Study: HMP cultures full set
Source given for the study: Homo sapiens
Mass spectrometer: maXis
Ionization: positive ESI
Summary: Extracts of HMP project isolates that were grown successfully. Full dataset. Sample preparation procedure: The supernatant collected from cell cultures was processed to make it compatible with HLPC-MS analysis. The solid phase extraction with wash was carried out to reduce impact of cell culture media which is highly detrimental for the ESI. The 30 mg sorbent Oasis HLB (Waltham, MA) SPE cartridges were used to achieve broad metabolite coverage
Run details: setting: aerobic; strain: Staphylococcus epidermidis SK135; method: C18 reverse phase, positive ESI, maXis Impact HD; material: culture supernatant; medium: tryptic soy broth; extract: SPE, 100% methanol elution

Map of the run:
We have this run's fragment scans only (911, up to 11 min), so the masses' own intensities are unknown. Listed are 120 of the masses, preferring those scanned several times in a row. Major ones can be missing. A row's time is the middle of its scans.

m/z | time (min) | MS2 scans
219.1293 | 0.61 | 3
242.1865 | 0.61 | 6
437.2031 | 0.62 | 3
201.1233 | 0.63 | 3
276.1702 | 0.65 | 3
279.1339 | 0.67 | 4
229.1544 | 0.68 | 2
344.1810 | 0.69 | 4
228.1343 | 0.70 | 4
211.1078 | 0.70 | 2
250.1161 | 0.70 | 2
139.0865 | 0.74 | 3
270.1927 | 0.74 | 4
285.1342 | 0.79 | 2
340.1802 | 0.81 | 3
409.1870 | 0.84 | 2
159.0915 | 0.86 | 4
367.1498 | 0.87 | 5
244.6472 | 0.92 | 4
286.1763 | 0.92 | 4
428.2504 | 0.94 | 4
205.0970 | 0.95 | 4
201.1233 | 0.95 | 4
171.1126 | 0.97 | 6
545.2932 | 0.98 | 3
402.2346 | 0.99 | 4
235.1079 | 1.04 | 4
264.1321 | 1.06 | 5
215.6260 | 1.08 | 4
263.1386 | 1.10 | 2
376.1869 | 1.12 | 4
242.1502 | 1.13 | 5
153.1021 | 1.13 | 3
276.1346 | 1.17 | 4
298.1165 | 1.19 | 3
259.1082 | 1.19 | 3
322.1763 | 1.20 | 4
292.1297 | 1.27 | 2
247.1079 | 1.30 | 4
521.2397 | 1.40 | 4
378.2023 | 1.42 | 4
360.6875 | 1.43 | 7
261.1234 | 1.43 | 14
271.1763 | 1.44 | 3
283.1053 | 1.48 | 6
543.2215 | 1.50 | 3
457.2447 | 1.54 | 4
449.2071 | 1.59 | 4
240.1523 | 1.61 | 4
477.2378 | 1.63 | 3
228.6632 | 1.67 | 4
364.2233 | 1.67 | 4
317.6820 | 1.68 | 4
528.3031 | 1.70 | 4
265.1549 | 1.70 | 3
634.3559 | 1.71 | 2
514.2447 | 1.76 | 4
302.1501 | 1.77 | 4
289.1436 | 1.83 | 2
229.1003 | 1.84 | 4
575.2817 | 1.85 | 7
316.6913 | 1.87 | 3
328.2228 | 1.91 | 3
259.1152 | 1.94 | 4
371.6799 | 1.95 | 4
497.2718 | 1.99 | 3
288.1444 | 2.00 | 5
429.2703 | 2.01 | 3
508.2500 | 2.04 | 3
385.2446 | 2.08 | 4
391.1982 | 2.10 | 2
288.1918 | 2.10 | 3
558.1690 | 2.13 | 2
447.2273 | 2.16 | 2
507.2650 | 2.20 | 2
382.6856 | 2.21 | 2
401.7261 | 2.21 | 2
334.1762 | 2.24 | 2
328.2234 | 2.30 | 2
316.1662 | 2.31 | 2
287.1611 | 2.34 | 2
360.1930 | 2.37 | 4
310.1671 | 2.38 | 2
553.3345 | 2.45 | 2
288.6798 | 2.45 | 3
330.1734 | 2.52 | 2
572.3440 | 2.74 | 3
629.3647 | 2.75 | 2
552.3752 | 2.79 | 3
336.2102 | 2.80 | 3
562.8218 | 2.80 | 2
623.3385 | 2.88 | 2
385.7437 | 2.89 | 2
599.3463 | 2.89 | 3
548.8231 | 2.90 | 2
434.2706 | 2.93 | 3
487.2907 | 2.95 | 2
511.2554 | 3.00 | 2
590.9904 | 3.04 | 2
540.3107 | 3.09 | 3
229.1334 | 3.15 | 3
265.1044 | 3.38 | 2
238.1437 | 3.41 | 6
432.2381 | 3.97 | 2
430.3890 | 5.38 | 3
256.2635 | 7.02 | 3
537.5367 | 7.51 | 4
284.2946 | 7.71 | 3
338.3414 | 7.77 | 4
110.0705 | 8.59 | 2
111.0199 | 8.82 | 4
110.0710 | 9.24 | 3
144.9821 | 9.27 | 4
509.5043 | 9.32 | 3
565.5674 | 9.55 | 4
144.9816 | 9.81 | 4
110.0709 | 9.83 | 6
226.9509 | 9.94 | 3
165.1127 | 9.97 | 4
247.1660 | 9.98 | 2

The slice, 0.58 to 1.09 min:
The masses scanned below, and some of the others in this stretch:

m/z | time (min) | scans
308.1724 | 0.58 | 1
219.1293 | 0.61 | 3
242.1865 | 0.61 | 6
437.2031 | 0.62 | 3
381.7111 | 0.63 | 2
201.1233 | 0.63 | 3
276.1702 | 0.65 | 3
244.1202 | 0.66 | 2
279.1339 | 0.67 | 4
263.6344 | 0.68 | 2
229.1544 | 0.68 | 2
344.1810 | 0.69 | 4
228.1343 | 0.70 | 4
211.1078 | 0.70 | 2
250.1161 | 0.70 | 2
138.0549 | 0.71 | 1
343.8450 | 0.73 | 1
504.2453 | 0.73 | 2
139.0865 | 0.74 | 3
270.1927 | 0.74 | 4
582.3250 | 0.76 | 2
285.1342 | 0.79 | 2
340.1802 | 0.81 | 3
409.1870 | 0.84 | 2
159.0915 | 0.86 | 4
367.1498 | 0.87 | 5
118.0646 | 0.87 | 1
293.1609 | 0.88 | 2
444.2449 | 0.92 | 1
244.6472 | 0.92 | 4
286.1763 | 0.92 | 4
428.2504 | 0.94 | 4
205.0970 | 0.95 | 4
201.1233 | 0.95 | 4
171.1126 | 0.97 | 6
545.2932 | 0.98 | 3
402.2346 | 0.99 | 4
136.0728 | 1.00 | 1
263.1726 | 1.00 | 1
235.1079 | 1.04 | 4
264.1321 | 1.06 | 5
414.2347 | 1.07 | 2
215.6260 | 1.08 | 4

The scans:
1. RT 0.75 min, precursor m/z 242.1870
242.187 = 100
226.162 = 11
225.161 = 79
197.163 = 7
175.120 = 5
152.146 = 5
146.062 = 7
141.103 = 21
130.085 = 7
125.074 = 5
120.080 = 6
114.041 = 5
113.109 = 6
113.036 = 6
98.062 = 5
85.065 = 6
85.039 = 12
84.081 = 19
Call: Best ion formula, uncertain: C12H24N3O2+.

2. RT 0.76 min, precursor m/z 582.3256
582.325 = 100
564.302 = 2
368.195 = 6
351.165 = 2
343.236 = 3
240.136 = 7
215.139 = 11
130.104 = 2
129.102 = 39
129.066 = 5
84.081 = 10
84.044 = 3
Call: Likely formula C26H43N7O8 ([M+H]+, ion C26H44N7O8+).

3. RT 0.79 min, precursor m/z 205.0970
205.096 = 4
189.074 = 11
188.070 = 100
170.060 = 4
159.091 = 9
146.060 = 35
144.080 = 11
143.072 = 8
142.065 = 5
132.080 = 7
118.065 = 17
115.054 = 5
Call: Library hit: Tryptophan; C11H12N2O2; [M+H]+; NC(Cc1c[nH]c2ccccc12)C(=O)O. The isomer O=C(O)CNCc1c[nH]c2ccccc12 fits about as well.

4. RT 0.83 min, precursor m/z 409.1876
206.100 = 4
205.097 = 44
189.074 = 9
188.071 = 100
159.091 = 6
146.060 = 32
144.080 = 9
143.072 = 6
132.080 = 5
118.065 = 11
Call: Composition C22H25N4O4+; not identified further. Class: Indoles and derivatives.

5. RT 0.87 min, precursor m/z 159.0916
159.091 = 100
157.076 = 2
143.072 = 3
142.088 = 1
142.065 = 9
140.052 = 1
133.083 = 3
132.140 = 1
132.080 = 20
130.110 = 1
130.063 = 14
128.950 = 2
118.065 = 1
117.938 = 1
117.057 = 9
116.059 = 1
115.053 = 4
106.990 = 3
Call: Likely formula C10H10N2 ([M+H]+, ion C10H11N2+). Class: Indoles and derivatives.
Chance of each structure for C10H10N2 [M+H]+: 1,2,3,4-tetrahydropyrrolo[2,3-b]indole, c1ccc2c3c([nH]c2c1)NCC3 (39%); 3-(aziridin-2-yl)-1H-indole, c1ccc2c(C3CN3)c[nH]c2c1 (10%); 2-(1H-indol-3-yl)ethanimine, N=CCc1c[nH]c2ccccc12 (6%); not listed (45%)

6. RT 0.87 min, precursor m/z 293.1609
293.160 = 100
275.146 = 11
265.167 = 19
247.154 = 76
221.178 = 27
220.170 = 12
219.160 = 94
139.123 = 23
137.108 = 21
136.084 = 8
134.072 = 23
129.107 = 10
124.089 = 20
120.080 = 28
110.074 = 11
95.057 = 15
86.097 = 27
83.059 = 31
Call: Fragments: 247.154 C13H19N4O+, 219.160 C12H19N4+, 139.123 C8H15N2+, 120.080 C8H10N+, 86.097 C5H12N+, 83.059 C4H7N2+. Composition C14H21N4O3+; not identified further.
Chance of each structure for C14H20N4O3 [M+H]+: CC(C)CC1NC=CN(C(Cc2cnc[nH]2)C(=O)O)C1=O (in silico) (10%); not listed (90%)

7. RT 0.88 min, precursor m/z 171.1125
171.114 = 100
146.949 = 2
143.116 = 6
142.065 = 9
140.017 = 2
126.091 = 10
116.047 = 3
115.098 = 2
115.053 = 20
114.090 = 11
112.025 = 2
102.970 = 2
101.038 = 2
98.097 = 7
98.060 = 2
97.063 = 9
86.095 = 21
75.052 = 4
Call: Precursor loses CH3NO to 126.091. Composition C8H15N2O2+; not identified further. This scan alone may not settle the call.

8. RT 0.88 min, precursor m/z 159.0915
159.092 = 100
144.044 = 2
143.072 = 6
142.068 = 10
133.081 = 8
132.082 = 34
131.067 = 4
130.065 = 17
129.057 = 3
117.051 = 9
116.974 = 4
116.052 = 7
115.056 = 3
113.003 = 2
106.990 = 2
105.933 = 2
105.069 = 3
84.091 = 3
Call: Composition C10H11N2+; not identified further. This scan alone may not settle the call.

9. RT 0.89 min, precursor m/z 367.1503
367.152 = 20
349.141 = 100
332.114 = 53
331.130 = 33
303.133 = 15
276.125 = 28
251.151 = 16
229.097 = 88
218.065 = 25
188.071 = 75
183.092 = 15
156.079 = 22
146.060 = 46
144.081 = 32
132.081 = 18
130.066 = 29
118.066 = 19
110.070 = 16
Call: Precursor loses H2O to 349.141, H2O + NH3 to 332.114, 2 H2O to 331.130, CH2O2 + H2O to 303.133. Likely 1-beta-D-Glucopyranosyl-L-tryptophan, NC(Cc1cn(C2OC(CO)C(O)C(O)C2O)c2ccccc12)C(=O)O or a close isomer (C17H22N2O7, [M+H]+).

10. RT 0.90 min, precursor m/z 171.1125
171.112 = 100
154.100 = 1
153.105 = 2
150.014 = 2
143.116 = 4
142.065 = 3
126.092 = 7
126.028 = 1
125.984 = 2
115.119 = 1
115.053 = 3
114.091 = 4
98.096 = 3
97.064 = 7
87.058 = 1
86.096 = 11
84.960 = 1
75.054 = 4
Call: Precursor loses CO to 143.116. Likely formula C8H14N2O2 ([M+H]+, ion C8H15N2O2+). Class: Carboxylic acids and derivatives. This scan alone may not settle the call.
Chance of each structure for C8H14N2O2 [M+H]+: CCC(C)C1NC(=O)CNC1=O (18%); 3-(2-methylpropyl)piperazine-2,5-dione, CC(C)CC1NC(=O)CNC1=O (8%); 3,3-diethylpiperazine-2,5-dione, CCC1(CC)NC(=O)CNC1=O (5%); not listed (69%)

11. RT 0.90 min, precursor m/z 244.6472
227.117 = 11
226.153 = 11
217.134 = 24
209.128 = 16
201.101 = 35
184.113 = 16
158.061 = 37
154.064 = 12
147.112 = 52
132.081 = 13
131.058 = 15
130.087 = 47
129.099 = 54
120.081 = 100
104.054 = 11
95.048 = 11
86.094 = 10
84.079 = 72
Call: No formula scored well. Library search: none.

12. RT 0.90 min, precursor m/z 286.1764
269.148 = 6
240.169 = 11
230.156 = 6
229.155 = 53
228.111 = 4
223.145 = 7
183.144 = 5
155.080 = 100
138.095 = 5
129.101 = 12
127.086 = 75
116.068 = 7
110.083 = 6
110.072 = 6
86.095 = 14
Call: Likely formula C13H23N3O4 ([M+H]+, ion C13H24N3O4+). Class: Polypeptides.
Chance of each structure for C13H23N3O4 [M+H]+: Gly-Pro-Ile, CCC(C)C(NC(=O)C1CCCN1C(=O)CN)C(=O)O (20%); Gly-Pro-Leu, CC(C)CC(NC(=O)C1CCCN1C(=O)CN)C(=O)O (17%); not listed (63%)

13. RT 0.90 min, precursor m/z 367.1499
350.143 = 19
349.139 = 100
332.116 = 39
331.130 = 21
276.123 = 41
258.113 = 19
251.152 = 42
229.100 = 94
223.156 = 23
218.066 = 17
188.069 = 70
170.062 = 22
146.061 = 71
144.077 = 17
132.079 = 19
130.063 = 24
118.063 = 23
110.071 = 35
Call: Precursor loses H2O to 349.139, 2 H2O to 331.130. [M+H]+ of C17H22N2O7; a weak lead is 1-beta-D-Glucopyranosyl-L-tryptophan, NC(Cc1cn(C2OC(CO)C(O)C(O)C2O)c2ccccc12)C(=O)O or something close to it.
Chance of each structure for C17H22N2O7 [M+H]+: 1-beta-D-Glucopyranosyl-L-tryptophan, NC(Cc1cn(C2OC(CO)C(O)C(O)C2O)c2ccccc12)C(=O)O (17%); Tryptophan 2-C-mannoside, NC(Cc1c(C2OC(CO)C(O)C(O)C2O)[nH]c2ccccc12)C(=O)O (4%); not listed (79%)

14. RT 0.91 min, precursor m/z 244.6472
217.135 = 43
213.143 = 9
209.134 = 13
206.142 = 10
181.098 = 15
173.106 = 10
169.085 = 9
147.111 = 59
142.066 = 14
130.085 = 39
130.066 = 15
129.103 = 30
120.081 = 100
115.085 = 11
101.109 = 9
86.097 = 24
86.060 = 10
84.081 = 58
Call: No formula scored well. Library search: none.

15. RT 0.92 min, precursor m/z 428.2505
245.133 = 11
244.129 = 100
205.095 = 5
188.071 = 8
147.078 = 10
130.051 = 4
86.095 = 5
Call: Likely formula C19H33N5O6 ([M+H]+, ion C19H34N5O6+). Class: Polypeptides.
Chance of each structure for C19H33N5O6 [M+H]+: CC(C)CC(NC(=O)C(C)N)C(=O)N1CCCC1C(=O)NC(CCC(N)=O)C(=O)O (in silico) (13%); CCC(C)C(NC(=O)C(C)N)C(=O)N1CCCC1C(=O)NC(CCC(N)=O)C(=O)O (in silico) (8%); not listed (79%)

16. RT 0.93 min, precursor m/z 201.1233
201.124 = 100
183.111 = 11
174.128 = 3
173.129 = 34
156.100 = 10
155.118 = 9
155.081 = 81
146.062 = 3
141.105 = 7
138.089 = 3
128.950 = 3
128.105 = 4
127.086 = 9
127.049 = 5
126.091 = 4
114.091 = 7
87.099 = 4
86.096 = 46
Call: Composition C9H17N2O3+; not identified further.

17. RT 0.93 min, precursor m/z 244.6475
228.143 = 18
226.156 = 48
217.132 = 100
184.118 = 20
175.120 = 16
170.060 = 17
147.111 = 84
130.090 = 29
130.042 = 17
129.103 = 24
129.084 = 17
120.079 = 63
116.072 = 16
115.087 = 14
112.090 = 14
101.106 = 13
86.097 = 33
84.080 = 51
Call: No formula scored well. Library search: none.

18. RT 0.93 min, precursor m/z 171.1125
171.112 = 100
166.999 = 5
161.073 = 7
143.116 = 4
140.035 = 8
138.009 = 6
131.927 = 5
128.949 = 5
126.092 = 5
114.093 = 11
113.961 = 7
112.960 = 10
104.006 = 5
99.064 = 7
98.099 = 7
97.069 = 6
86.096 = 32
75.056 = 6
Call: Precursor loses CO to 143.116, CH3NO to 126.092. Likely formula C8H14N2O2 ([M+H]+, ion C8H15N2O2+).

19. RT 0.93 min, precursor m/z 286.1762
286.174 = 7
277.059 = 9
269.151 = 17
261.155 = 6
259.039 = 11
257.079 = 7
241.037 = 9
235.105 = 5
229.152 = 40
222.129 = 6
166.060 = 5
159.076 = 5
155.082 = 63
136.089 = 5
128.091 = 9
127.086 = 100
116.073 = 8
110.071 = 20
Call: Assigned ions: 229.152 C11H21N2O3+, 155.082 C7H11N2O2+, 127.086 C6H11N2O+. Likely formula C13H23N3O4 ([M+H]+, ion C13H24N3O4+).
Chance of each structure for C13H23N3O4 [M+H]+: Gly-Pro-Leu, CC(C)CC(NC(=O)C1CCCN1C(=O)CN)C(=O)O (20%); Gly-Pro-Ile, CCC(C)C(NC(=O)C1CCCN1C(=O)CN)C(=O)O (14%); not listed (66%)

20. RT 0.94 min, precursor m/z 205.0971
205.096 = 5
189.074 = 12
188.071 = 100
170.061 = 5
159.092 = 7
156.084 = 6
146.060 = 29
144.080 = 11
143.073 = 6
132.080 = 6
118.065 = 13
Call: C11H12N2O2, seen as [M+H]+. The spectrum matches Tryptophan, NC(Cc1c[nH]c2ccccc12)C(=O)O (MSI level 2). Alternative with the same formula: O=C(O)CNCc1c[nH]c2ccccc12.

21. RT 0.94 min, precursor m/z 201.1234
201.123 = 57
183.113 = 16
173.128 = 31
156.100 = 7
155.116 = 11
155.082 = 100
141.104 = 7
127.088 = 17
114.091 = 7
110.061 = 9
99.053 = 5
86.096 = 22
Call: Likely formula C9H16N2O3 ([M+H]+, ion C9H17N2O3+). Class: Carboxylic acids and derivatives.
Chance of each structure for C9H16N2O3 [M+H]+: CC(C)CC1N=C(O)C(CO)N=C1O (32%); Cyclo-(Ile-Ser), CCC(C)C1NC(=O)C(CO)NC1=O (15%); 1,3-diethyl-6-(hydroxymethyl)piperazine-2,5-dione, CCC1NC(=O)C(CO)N(CC)C1=O (6%); not listed (47%)

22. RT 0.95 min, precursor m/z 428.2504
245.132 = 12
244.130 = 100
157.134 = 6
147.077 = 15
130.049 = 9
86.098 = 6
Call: Likely formula C19H33N5O6 ([M+H]+, ion C19H34N5O6+).
Chance of each structure for C19H33N5O6 [M+H]+: CCC(C)C(NC(=O)C(C)N)C(=O)N1CCCC1C(=O)NC(CCC(N)=O)C(=O)O (in silico) (14%); CC(C)CC(NC(=O)C(C)N)C(=O)N1CCCC1C(=O)NC(CCC(N)=O)C(=O)O (in silico) (9%); not listed (77%)

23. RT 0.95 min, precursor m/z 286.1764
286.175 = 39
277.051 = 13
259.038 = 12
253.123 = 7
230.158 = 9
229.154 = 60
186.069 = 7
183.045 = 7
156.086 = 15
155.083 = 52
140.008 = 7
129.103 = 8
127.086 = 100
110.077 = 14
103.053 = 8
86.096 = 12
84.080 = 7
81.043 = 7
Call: Likely formula C13H23N3O4 ([M+H]+, ion C13H24N3O4+).
Chance of each structure for C13H23N3O4 [M+H]+: Gly-Pro-Ile, CCC(C)C(NC(=O)C1CCCN1C(=O)CN)C(=O)O (20%); Gly-Pro-Leu, CC(C)CC(NC(=O)C1CCCN1C(=O)CN)C(=O)O (10%); not listed (70%)

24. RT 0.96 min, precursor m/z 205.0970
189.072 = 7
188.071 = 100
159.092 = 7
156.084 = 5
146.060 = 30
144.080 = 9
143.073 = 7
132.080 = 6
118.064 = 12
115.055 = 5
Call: The precursor loses H3N (ammonia) to 188.071. Putatively Tryptophan (C11H12N2O2, [M+H]+): NC(Cc1c[nH]c2ccccc12)C(=O)O Alternative with the same formula: O=C(O)CNCc1c[nH]c2ccccc12.

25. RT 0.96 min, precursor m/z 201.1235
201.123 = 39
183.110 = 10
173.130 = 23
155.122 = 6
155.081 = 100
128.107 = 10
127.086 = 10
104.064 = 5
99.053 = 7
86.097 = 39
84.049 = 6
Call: Precursor loses C2H6O to 155.081. Likely formula C9H16N2O3 ([M+H]+, ion C9H17N2O3+). This scan alone may not settle the call.

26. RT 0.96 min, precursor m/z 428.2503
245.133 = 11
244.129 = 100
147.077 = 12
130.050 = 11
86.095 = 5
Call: Assigned ions: 244.129 C10H18N3O4+, 147.077 C5H11N2O3+, 130.050 C5H8NO3+. Likely formula C19H33N5O6 ([M+H]+, ion C19H34N5O6+). Class: Polypeptides.
Chance of each structure for C19H33N5O6 [M+H]+: CCC(C)C(NC(=O)C(C)N)C(=O)N1CCCC1C(=O)NC(CCC(N)=O)C(=O)O (in silico) (14%); CC(C)CC(NC(=O)C(C)N)C(=O)N1CCCC1C(=O)NC(CCC(N)=O)C(=O)O (in silico) (9%); not listed (77%)

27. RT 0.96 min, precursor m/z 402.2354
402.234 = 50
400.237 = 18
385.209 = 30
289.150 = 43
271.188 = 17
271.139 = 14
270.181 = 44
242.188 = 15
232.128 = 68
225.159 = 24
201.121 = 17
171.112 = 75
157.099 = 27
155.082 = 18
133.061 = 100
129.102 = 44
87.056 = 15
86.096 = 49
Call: Assigned product ions: 270.181 C13H24N3O3+, 232.128 C9H18N3O4+, 171.112 C8H15N2O2+, 133.061 C4H9N2O3+, 129.102 C6H13N2O+, 86.096 C5H12N+. Likely formula C17H31N5O6 ([M+H]+, ion C17H32N5O6+).
Chance of each structure for C17H31N5O6 [M+H]+: CCC(C)C(N)C(=O)NCC(=O)NC(C(=O)NC(CC(N)=O)C(=O)O)C(C)C (in silico) (7%); CC(C)CC(N)C(=O)NCC(=O)NC(C(=O)NC(CC(N)=O)C(=O)O)C(C)C (in silico) (5%); not listed (88%)

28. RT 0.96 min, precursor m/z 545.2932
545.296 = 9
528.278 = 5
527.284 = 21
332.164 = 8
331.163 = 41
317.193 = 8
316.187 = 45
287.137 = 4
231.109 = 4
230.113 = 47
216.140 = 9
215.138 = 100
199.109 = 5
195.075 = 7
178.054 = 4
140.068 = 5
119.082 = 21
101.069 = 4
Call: Likely formula C23H40N6O9 ([M+H]+, ion C23H41N6O9+).
Chance of each structure for C23H40N6O9 [M+H]+: CC(C)C(NC(=O)C1CCCN1C(=O)C(NC(=O)C(CCC(N)=O)NC(=O)C(N)C(C)O)C(C)O)C(=O)O (in silico) (22%); not listed (78%)

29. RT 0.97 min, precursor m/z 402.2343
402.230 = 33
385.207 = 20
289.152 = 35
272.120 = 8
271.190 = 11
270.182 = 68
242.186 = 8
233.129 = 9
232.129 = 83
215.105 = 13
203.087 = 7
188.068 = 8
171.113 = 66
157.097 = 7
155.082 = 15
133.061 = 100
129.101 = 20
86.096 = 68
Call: Assigned ions: 232.129 C9H18N3O4+, 171.113 C8H15N2O2+, 133.061 C4H9N2O3+, 86.096 C5H12N+. Likely formula C17H31N5O6 ([M+H]+, ion C17H32N5O6+). Class: Polypeptides.
Chance of each structure for C17H31N5O6 [M+H]+: CCC(C)C(N)C(=O)NCC(=O)NC(C(=O)NC(CC(N)=O)C(=O)O)C(C)C (in silico) (7%); CC(C)CC(N)C(=O)NCC(=O)NC(C(=O)NC(CC(N)=O)C(=O)O)C(C)C (in silico) (5%); not listed (88%)

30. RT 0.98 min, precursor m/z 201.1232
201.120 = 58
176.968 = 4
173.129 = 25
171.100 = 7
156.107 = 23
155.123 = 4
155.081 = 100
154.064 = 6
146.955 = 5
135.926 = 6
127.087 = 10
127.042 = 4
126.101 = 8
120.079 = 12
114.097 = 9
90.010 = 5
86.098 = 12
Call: Precursor loses C2H6O to 155.081. Small ions: 127.087 C6H11N2O+. Tentative formulas, best first: C9H17N2O3+ 0.15. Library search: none.

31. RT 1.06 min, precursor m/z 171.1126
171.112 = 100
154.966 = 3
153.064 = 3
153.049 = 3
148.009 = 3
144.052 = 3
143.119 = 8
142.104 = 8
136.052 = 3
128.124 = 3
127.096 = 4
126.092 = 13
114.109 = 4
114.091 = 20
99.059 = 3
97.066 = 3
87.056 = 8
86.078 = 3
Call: Precursor loses CH3NO to 126.092. Peaks explained: 126.092 C7H12NO+, 114.091 C6H12NO+, 87.056 C3H7N2O+. Likely formula C8H14N2O2 ([M+H]+, ion C8H15N2O2+).

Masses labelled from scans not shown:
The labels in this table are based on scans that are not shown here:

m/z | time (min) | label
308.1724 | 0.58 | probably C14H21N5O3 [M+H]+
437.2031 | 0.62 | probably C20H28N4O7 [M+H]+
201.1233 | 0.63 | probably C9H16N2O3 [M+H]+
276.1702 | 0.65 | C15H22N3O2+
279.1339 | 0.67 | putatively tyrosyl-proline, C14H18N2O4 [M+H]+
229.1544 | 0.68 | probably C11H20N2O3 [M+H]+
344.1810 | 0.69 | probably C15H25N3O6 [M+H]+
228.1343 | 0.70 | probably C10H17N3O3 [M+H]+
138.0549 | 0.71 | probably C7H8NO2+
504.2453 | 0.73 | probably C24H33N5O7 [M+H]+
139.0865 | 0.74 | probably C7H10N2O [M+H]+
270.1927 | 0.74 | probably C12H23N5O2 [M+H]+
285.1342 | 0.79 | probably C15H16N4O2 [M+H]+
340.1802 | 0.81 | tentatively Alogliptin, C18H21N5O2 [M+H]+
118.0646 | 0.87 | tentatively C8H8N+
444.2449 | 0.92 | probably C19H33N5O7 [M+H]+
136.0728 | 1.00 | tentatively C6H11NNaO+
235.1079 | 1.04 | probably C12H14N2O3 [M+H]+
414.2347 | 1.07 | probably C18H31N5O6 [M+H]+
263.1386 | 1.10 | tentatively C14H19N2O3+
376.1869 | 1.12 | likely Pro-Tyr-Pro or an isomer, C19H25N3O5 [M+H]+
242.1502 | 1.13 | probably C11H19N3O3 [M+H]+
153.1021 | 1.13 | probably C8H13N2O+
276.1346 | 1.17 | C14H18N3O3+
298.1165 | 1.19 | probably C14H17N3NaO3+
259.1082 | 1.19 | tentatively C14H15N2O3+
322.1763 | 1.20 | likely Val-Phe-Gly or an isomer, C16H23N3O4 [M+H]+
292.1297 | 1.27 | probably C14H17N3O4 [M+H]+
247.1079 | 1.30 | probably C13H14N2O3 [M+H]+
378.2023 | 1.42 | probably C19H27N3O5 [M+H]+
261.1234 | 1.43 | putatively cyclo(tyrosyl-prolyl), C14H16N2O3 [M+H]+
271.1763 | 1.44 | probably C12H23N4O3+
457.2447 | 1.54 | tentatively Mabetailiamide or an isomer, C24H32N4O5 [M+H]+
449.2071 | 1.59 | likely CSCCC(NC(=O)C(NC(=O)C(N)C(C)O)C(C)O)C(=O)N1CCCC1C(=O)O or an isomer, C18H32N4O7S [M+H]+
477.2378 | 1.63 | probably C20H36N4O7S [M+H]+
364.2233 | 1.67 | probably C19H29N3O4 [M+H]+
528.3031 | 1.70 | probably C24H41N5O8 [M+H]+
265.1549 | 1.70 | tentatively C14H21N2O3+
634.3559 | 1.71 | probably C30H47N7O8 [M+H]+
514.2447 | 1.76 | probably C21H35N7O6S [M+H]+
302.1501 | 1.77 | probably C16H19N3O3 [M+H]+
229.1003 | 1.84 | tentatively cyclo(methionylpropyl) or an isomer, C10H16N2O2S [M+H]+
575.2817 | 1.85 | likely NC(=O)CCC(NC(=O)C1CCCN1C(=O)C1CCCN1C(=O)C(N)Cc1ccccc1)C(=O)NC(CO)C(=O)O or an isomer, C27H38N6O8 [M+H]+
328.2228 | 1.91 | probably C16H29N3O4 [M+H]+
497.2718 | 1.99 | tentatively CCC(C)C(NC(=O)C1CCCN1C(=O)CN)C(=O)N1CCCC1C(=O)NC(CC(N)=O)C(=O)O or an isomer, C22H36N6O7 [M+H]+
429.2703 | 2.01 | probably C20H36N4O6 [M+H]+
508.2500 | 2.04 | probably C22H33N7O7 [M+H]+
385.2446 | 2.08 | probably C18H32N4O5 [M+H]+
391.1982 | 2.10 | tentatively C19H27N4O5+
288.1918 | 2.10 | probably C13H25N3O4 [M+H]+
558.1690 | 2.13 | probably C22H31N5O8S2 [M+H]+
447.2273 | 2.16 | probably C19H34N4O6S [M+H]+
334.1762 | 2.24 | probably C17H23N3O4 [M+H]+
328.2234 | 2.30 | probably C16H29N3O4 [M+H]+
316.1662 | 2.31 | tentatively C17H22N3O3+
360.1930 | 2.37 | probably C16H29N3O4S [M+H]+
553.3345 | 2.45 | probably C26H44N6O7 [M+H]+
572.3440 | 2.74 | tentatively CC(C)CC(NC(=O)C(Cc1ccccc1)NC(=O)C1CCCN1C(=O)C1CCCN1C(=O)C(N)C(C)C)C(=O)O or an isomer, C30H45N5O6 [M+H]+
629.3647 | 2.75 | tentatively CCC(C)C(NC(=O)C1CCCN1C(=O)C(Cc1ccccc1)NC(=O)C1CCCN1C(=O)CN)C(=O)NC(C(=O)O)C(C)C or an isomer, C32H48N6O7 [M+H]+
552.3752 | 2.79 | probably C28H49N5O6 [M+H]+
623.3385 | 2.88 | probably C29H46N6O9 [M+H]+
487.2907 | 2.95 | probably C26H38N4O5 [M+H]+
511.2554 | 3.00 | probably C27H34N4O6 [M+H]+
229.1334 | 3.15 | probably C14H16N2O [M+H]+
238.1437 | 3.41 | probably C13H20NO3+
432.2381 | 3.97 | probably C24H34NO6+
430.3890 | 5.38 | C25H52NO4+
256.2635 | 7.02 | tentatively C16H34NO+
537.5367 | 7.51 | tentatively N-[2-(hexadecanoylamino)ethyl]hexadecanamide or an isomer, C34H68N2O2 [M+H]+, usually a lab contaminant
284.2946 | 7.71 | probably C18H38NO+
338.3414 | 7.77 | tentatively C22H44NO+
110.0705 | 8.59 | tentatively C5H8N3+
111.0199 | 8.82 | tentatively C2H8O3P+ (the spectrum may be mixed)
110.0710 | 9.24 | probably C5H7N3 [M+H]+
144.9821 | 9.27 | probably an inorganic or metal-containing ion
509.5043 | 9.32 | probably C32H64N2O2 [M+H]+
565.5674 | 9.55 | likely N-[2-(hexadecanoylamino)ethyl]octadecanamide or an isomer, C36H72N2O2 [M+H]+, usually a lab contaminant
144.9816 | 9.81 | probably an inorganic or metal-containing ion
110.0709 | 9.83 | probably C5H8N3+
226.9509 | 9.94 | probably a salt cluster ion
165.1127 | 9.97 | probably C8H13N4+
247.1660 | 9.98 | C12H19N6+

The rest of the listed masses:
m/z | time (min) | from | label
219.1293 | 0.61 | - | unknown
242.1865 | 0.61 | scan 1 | tentatively C12H24N3O2+
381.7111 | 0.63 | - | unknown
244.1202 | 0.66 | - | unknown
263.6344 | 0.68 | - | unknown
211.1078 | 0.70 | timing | probably [M+H-NH3]+ of the molecule that gives 228.1343 (C10H17N3O3)
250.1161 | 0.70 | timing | probably [M+Na]+ of the molecule that gives 228.1343 (C10H17N3O3)
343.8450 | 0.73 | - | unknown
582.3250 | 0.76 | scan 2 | probably C26H43N7O8 [M+H]+
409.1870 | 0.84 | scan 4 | C22H25N4O4+
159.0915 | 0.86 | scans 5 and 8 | probably C10H10N2 [M+H]+
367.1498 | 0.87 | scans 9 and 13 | likely 1-beta-D-Glucopyranosyl-L-tryptophan or an isomer, C17H22N2O7 [M+H]+
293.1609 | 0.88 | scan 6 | C14H21N4O3+
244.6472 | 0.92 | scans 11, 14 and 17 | unknown
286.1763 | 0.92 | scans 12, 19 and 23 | probably C13H23N3O4 [M+H]+
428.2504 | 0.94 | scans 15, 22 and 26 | probably C19H33N5O6 [M+H]+
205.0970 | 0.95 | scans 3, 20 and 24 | putatively Tryptophan or an isomer, C11H12N2O2 [M+H]+
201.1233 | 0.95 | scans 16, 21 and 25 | probably C9H16N2O3 [M+H]+
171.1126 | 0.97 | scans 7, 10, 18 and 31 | probably C8H14N2O2 [M+H]+
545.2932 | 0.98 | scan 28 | probably C23H40N6O9 [M+H]+
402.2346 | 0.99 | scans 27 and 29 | probably C17H31N5O6 [M+H]+
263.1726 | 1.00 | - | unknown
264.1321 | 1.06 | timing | probably [M+Na]+ of the molecule that gives 242.1502 (C11H19N3O3)
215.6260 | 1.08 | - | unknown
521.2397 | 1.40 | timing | probably [2M+H]+ of the molecule that gives 261.1234 (putatively cyclo(tyrosyl-prolyl))
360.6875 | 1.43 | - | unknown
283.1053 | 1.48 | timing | probably [M+Na]+ of the molecule that gives 261.1234 (putatively cyclo(tyrosyl-prolyl))
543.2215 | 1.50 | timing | probably [2M+Na]+ of the molecule that gives 261.1234 (putatively cyclo(tyrosyl-prolyl))
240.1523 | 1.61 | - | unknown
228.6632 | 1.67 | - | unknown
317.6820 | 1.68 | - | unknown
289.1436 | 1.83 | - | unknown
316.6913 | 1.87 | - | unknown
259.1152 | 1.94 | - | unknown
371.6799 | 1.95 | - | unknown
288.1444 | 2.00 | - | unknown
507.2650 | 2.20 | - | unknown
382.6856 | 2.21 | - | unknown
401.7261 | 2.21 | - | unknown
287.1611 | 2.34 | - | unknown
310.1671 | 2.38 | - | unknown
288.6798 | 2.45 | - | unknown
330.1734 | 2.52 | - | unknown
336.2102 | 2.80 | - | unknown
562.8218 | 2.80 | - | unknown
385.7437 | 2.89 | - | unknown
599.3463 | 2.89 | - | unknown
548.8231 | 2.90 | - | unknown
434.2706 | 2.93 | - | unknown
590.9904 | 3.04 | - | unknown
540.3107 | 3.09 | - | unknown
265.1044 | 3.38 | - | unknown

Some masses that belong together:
- At 0.70 min, 3 masses probably come from one molecule, C10H17N3O3: 228.1343 [M+H]+, 250.1161 [M+Na]+ and 211.1078 [M+H-NH3]+.
- At 1.13 min, 2 masses probably come from one molecule, C11H19N3O3: 242.1502 [M+H]+ and 264.1321 [M+Na]+.
- At 1.43 min, 4 masses probably come from one molecule, putatively cyclo(tyrosyl-prolyl) (C14H16N2O3): 261.1234 [M+H]+, 283.1053 [M+Na]+, 521.2397 [2M+H]+ and 543.2215 [2M+Na]+.